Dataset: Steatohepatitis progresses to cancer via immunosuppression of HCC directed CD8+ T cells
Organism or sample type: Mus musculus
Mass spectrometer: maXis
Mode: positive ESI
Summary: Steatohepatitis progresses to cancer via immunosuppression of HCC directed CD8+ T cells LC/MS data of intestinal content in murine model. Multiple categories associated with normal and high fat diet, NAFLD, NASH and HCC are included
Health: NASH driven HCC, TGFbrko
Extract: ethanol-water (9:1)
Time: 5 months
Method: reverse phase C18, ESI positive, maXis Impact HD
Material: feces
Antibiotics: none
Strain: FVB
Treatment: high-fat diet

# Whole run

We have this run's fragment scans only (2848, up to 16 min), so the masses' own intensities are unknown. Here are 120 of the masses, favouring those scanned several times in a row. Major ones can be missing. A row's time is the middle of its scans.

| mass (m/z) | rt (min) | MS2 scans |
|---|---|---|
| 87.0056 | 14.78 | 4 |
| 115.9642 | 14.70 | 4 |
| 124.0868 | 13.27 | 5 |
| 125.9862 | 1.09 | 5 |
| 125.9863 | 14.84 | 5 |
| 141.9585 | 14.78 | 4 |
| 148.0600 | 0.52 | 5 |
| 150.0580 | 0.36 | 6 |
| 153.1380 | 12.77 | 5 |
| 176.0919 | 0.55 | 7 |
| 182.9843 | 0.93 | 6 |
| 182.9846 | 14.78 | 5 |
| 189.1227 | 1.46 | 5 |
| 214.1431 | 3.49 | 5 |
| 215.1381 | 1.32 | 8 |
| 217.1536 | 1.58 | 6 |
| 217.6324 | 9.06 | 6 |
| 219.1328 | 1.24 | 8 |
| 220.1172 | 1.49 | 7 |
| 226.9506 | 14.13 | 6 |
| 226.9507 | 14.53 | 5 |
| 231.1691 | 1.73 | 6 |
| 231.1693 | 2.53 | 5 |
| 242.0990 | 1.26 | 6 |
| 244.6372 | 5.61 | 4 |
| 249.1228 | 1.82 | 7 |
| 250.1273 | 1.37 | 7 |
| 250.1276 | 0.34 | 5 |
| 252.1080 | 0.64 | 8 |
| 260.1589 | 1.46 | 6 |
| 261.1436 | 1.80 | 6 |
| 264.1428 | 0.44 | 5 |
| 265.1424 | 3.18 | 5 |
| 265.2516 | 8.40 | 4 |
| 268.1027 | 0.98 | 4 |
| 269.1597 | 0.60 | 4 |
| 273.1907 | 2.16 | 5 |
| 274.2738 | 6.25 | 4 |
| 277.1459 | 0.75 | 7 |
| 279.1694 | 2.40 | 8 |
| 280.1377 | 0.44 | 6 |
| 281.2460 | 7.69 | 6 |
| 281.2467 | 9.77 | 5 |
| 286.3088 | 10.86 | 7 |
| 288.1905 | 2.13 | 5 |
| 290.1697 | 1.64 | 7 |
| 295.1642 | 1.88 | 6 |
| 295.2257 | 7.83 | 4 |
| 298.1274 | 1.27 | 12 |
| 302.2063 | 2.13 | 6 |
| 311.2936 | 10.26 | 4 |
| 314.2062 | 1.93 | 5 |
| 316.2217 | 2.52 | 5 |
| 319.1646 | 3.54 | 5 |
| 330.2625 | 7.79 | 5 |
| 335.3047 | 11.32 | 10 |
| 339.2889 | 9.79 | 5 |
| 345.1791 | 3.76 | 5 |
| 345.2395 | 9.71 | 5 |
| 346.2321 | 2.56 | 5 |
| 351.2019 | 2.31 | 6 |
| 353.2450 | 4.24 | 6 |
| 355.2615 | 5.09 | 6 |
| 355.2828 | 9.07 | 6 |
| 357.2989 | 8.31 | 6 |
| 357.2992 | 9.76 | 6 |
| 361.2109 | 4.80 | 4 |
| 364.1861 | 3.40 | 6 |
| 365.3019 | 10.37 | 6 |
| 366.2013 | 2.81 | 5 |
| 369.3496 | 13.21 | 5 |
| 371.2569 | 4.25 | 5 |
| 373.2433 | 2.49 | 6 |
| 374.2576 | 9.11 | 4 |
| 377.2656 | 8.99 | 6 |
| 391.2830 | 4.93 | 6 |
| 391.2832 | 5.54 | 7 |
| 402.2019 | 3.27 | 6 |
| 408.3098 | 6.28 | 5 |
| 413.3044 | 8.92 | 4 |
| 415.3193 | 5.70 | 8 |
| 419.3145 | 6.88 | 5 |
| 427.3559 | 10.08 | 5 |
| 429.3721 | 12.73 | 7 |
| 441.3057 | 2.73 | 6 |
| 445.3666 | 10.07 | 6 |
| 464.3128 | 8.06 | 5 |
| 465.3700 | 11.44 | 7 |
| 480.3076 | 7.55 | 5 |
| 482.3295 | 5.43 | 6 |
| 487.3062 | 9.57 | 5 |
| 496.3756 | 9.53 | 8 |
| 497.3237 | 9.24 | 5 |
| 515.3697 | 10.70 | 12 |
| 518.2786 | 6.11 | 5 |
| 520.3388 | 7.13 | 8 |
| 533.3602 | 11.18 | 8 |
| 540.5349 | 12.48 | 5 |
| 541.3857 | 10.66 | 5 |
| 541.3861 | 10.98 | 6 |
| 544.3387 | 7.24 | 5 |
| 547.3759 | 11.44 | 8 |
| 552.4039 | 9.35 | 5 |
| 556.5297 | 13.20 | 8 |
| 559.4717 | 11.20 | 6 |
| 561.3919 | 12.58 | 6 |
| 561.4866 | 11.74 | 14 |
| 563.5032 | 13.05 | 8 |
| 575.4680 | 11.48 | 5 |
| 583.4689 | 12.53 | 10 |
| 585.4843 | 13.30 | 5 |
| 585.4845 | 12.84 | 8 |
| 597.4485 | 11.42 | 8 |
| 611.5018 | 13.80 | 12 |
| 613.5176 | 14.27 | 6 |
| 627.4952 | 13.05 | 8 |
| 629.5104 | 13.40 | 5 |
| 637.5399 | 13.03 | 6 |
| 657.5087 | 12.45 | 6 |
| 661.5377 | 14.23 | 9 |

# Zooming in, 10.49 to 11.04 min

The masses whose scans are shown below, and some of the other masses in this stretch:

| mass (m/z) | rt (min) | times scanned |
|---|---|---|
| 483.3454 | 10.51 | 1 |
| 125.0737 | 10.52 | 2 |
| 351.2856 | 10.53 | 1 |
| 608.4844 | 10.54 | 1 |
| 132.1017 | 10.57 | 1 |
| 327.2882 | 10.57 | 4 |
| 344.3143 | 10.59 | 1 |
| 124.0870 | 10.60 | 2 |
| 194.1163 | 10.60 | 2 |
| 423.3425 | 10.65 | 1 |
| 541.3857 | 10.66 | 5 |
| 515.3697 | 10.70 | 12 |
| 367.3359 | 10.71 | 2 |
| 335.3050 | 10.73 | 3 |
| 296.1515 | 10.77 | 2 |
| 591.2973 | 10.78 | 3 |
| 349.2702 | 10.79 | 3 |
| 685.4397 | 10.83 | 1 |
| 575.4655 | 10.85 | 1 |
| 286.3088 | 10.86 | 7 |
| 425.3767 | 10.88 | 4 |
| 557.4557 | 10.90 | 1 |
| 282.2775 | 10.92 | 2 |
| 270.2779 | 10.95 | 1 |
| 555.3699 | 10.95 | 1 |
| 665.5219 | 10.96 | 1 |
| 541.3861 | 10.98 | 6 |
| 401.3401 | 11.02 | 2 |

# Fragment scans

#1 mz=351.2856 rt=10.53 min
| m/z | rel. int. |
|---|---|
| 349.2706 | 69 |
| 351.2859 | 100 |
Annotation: Ion formula probably C20H40NaO3+. This ion alone may not settle the call.

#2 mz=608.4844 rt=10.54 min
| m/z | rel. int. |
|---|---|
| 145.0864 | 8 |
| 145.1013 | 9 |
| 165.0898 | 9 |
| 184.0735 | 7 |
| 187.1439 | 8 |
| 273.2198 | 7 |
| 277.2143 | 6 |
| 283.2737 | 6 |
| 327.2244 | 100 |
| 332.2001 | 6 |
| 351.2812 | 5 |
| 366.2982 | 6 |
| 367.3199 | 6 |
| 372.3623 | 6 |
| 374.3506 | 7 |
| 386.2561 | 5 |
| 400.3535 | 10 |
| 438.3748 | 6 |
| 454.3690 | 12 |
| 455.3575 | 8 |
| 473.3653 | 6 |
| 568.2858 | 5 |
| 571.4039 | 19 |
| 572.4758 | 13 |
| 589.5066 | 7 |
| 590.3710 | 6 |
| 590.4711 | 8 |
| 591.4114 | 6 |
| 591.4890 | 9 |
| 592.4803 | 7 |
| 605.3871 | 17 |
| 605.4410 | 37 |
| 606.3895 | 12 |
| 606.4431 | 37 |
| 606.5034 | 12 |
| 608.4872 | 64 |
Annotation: Ion formula probably C36H66NO6+. This ion alone may not settle the call. Much of the strong signal is not assigned to this ion.

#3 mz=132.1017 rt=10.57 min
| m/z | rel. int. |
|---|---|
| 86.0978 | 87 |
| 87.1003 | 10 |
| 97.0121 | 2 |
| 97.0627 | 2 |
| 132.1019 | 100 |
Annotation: Ion formula probably C6H14NO2+. A better scan would help confirm this.

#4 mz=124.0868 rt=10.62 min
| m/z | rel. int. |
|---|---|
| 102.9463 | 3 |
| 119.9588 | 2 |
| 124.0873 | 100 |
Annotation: Ion formula probably C6H10N3+. A better scan would help confirm this.

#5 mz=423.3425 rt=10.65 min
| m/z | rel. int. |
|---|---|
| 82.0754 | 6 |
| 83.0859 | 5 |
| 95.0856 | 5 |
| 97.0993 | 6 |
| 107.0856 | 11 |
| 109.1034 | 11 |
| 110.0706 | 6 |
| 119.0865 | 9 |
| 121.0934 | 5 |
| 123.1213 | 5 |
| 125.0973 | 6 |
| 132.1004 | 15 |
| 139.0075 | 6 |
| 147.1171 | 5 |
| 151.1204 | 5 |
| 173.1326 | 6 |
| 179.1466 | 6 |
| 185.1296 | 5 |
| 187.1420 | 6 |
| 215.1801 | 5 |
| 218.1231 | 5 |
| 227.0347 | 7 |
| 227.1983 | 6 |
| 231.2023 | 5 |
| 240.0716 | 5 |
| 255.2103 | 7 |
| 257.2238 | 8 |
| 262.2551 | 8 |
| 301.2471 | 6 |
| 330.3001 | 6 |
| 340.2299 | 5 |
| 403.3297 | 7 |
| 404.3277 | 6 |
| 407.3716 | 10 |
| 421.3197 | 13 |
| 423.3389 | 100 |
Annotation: Small ions: 173.1326 C13H17+, 147.1171 C11H15+, 119.0865 C9H11+, 107.0856 C8H11+, 95.0856 C7H11+, 83.0859 C6H11+.

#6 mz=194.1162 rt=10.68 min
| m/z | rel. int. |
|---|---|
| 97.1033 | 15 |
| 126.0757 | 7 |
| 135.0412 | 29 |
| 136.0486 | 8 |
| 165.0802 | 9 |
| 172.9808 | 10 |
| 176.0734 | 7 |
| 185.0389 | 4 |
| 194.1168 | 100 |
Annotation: Ion formula probably C11H16NO2+. A better scan would help confirm this.

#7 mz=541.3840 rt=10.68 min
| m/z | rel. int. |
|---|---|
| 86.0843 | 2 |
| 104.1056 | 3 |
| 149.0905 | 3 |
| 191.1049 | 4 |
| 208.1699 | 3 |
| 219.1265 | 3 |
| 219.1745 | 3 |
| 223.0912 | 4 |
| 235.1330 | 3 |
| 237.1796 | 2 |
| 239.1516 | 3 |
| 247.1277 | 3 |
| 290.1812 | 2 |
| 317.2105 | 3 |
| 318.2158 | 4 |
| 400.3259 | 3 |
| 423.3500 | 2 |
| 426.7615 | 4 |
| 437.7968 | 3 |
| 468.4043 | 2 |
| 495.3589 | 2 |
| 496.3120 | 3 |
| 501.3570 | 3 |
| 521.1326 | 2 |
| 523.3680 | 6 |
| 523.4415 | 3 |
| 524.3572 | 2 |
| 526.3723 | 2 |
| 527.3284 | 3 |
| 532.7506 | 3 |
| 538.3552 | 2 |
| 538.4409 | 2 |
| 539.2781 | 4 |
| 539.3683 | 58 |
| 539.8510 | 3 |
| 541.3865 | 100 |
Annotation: Ion formula probably C34H53O5+. A better scan would help confirm this.

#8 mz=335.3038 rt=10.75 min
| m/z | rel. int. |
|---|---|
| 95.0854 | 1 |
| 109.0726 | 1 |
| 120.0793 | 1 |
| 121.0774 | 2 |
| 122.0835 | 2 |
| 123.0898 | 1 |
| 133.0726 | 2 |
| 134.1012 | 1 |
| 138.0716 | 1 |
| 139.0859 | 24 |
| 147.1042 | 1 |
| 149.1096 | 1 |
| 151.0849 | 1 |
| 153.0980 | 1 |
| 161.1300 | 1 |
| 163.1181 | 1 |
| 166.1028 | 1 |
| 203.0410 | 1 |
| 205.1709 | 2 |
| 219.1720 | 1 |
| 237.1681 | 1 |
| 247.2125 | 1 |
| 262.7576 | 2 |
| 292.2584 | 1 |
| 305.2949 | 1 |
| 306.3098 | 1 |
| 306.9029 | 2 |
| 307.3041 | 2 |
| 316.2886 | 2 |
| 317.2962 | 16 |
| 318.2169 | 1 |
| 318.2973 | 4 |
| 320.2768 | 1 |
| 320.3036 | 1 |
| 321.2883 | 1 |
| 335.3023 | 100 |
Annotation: Ion formula probably C21H39N2O+. Estimated probability 0.75.
Assigned peaks: 95.0854: C7H11+ | 120.0793: C8H10N+ | 139.0859: C7H11N2O+ | 205.1709: C13H21N2+ | 305.2949: C20H37N2+ | 317.2962: C21H37N2+ | 321.2883: C20H37N2O+ | 335.3023: precursor

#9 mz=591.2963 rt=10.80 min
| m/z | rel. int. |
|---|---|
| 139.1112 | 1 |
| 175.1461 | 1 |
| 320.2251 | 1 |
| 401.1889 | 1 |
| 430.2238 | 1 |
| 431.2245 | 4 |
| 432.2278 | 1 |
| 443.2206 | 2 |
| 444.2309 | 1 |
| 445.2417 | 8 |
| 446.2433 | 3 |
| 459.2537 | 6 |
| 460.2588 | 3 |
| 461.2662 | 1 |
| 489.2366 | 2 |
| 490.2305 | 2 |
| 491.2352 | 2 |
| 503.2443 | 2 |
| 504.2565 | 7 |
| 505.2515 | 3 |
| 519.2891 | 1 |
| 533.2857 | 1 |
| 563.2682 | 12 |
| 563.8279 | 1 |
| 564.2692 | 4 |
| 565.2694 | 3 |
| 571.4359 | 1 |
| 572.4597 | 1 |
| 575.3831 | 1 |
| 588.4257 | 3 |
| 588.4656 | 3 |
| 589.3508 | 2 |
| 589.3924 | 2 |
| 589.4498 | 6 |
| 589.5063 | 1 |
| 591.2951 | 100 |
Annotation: Mass differences fit C2H4 to 563.2682, C5H8O4 to 459.2537, C6H10O4 to 445.2417.

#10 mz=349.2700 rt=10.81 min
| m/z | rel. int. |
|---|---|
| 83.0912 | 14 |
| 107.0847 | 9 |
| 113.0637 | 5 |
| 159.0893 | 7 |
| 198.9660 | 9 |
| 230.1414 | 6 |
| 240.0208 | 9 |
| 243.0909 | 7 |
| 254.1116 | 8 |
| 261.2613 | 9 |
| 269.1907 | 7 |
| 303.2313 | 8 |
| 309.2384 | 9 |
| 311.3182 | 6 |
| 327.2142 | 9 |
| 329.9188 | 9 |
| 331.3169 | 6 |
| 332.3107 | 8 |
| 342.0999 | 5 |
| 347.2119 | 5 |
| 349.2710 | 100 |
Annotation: Ion formula probably C22H37O3+. A better scan would help confirm this.

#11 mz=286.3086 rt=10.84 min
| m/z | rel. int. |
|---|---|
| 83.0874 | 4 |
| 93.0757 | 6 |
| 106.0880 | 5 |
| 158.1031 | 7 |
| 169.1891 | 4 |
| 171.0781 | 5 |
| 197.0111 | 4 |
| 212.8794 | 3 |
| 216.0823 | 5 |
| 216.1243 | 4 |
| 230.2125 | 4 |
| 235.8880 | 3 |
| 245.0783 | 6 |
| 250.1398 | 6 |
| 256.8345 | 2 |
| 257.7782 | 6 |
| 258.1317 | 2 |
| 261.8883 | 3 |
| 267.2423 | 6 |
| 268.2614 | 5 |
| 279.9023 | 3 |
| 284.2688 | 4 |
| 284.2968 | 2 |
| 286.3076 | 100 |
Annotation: Ion formula probably C18H40NO+. A better scan would help confirm this.

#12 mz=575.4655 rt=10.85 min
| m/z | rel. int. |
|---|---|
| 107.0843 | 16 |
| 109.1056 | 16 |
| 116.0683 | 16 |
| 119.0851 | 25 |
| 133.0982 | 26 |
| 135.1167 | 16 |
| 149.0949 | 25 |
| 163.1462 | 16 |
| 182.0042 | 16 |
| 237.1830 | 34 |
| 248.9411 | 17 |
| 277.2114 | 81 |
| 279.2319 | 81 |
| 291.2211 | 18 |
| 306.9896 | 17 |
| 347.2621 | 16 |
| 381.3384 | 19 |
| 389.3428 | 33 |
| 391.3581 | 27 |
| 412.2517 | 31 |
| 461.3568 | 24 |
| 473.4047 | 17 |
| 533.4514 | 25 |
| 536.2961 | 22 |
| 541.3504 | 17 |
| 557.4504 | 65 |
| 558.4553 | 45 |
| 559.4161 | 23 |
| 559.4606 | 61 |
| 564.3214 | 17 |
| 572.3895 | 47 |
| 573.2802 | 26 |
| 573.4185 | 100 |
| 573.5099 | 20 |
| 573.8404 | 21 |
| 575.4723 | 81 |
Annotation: Ion formula probably C36H63O5+.

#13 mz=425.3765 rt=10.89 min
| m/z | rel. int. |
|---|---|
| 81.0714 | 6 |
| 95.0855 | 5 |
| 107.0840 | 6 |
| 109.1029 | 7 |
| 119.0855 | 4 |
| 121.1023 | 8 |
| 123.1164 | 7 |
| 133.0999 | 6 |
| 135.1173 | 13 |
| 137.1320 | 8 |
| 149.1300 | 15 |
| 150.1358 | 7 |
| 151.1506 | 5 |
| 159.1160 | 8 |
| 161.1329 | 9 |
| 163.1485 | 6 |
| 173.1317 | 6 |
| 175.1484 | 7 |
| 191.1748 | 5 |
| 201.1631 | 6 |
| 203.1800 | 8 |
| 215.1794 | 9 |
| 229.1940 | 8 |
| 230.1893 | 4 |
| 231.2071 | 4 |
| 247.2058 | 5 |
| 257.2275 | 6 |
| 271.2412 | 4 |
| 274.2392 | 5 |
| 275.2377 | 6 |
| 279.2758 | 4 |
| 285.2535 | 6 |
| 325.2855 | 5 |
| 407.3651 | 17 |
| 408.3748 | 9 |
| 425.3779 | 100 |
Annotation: Composition C30H49O+; not identified further. Estimated probability 0.99.
Assigned peaks: 95.0855: C7H11+ | 119.0855: C9H11+ | 121.1023: C9H13+ | 123.1164: C9H15+ | 133.0999: C10H13+ | 135.1173: C10H15+ | 137.1320: C10H17+ | 159.1160: C12H15+ | 161.1329: C12H17+ | 163.1485: C12H19+ | 173.1317: C13H17+ | 175.1484: C13H19+ | 201.1631: C15H21+ | 203.1800: C15H23+ | 215.1794: C16H23+ | 229.1940: C17H25+ | 247.2058: C17H27O+ | 257.2275: C19H29+ | 271.2412: C20H31+ | 275.2377: C19H31O+ | 407.3651: C30H47+ | 425.3779: precursor

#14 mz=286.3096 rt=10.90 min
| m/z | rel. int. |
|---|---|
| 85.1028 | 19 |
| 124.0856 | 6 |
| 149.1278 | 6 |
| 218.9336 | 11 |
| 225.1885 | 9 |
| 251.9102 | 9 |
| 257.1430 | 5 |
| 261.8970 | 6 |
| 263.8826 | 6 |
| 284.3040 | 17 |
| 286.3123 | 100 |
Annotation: Composition C18H40NO+; not identified further. A better scan would help confirm this.

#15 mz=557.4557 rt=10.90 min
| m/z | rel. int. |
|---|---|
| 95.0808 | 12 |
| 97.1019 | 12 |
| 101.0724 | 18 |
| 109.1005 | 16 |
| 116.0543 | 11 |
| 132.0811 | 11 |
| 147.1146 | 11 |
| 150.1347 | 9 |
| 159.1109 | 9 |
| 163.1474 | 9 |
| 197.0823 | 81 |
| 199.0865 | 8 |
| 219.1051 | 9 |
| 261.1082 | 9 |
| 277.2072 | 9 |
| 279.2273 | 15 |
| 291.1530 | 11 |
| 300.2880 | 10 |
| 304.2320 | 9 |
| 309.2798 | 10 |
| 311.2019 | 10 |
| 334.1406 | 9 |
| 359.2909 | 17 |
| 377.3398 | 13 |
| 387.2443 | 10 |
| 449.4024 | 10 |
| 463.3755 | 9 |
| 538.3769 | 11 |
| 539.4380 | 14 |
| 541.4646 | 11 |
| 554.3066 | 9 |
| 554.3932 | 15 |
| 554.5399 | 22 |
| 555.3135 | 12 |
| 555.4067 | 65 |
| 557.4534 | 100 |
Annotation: Ion formula probably C36H61O4+. A better scan would help confirm this.

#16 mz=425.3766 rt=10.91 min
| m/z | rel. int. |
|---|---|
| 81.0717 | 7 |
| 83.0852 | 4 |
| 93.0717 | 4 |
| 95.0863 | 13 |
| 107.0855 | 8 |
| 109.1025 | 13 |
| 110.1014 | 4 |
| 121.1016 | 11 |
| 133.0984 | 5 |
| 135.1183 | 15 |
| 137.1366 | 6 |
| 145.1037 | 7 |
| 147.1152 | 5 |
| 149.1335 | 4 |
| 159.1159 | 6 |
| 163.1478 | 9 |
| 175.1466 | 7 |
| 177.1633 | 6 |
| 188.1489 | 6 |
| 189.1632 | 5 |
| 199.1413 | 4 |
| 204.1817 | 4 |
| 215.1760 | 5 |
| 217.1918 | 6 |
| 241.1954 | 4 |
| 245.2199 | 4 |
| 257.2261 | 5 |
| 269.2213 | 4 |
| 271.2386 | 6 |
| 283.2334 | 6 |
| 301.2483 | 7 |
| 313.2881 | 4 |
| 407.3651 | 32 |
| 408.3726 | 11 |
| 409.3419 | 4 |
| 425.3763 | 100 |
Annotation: Composition C30H49O+; not identified further.

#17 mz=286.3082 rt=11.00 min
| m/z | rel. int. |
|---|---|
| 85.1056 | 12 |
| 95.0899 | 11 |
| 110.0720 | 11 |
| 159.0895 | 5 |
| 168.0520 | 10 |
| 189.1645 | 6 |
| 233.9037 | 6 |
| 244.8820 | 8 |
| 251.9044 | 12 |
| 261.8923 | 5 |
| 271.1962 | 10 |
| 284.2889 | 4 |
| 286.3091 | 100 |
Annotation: Ion formula probably C18H40NO+. A better scan would help confirm this.

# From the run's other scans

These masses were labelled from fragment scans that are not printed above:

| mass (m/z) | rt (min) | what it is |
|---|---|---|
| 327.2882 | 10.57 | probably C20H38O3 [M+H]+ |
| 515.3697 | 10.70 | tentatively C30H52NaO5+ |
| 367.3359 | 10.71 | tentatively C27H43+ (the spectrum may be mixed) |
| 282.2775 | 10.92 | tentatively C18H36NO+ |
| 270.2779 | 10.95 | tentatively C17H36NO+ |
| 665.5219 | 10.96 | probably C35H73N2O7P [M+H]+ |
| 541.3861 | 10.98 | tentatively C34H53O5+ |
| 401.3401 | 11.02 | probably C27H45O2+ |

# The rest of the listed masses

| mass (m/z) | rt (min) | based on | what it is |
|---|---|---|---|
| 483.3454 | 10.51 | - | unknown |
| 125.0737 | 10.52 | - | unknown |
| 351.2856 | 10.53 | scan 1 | tentatively C20H40NaO3+ |
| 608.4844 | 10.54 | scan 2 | tentatively C36H66NO6+ (the spectrum may be mixed) |
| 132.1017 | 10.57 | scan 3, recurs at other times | tentatively C6H14NO2+ (perhaps background, or a peak's tail) |
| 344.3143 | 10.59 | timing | probably [M+NH4]+ of the molecule that gives 327.2882 (C20H38O3) |
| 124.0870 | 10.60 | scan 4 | tentatively C6H10N3+ |
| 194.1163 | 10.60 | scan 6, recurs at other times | tentatively C11H16NO2+ (perhaps background, or a peak's tail) |
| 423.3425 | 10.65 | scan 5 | unknown |
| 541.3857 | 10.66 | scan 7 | tentatively C34H53O5+ |
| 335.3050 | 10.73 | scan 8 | tentatively C21H39N2O+ |
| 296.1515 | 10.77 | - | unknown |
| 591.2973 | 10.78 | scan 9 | unknown |
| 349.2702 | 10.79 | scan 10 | tentatively C22H37O3+ |
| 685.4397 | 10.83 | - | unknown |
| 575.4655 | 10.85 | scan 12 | tentatively C36H63O5+ |
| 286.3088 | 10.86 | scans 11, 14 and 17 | tentatively C18H40NO+ |
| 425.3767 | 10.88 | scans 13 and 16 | C30H49O+ |
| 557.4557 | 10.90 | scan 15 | tentatively C36H61O4+ |
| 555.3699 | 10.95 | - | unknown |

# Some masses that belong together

- At 10.57 min, 2 masses probably come from one molecule, C20H38O3: 327.2882 [M+H]+ and 344.3143 [M+NH4]+.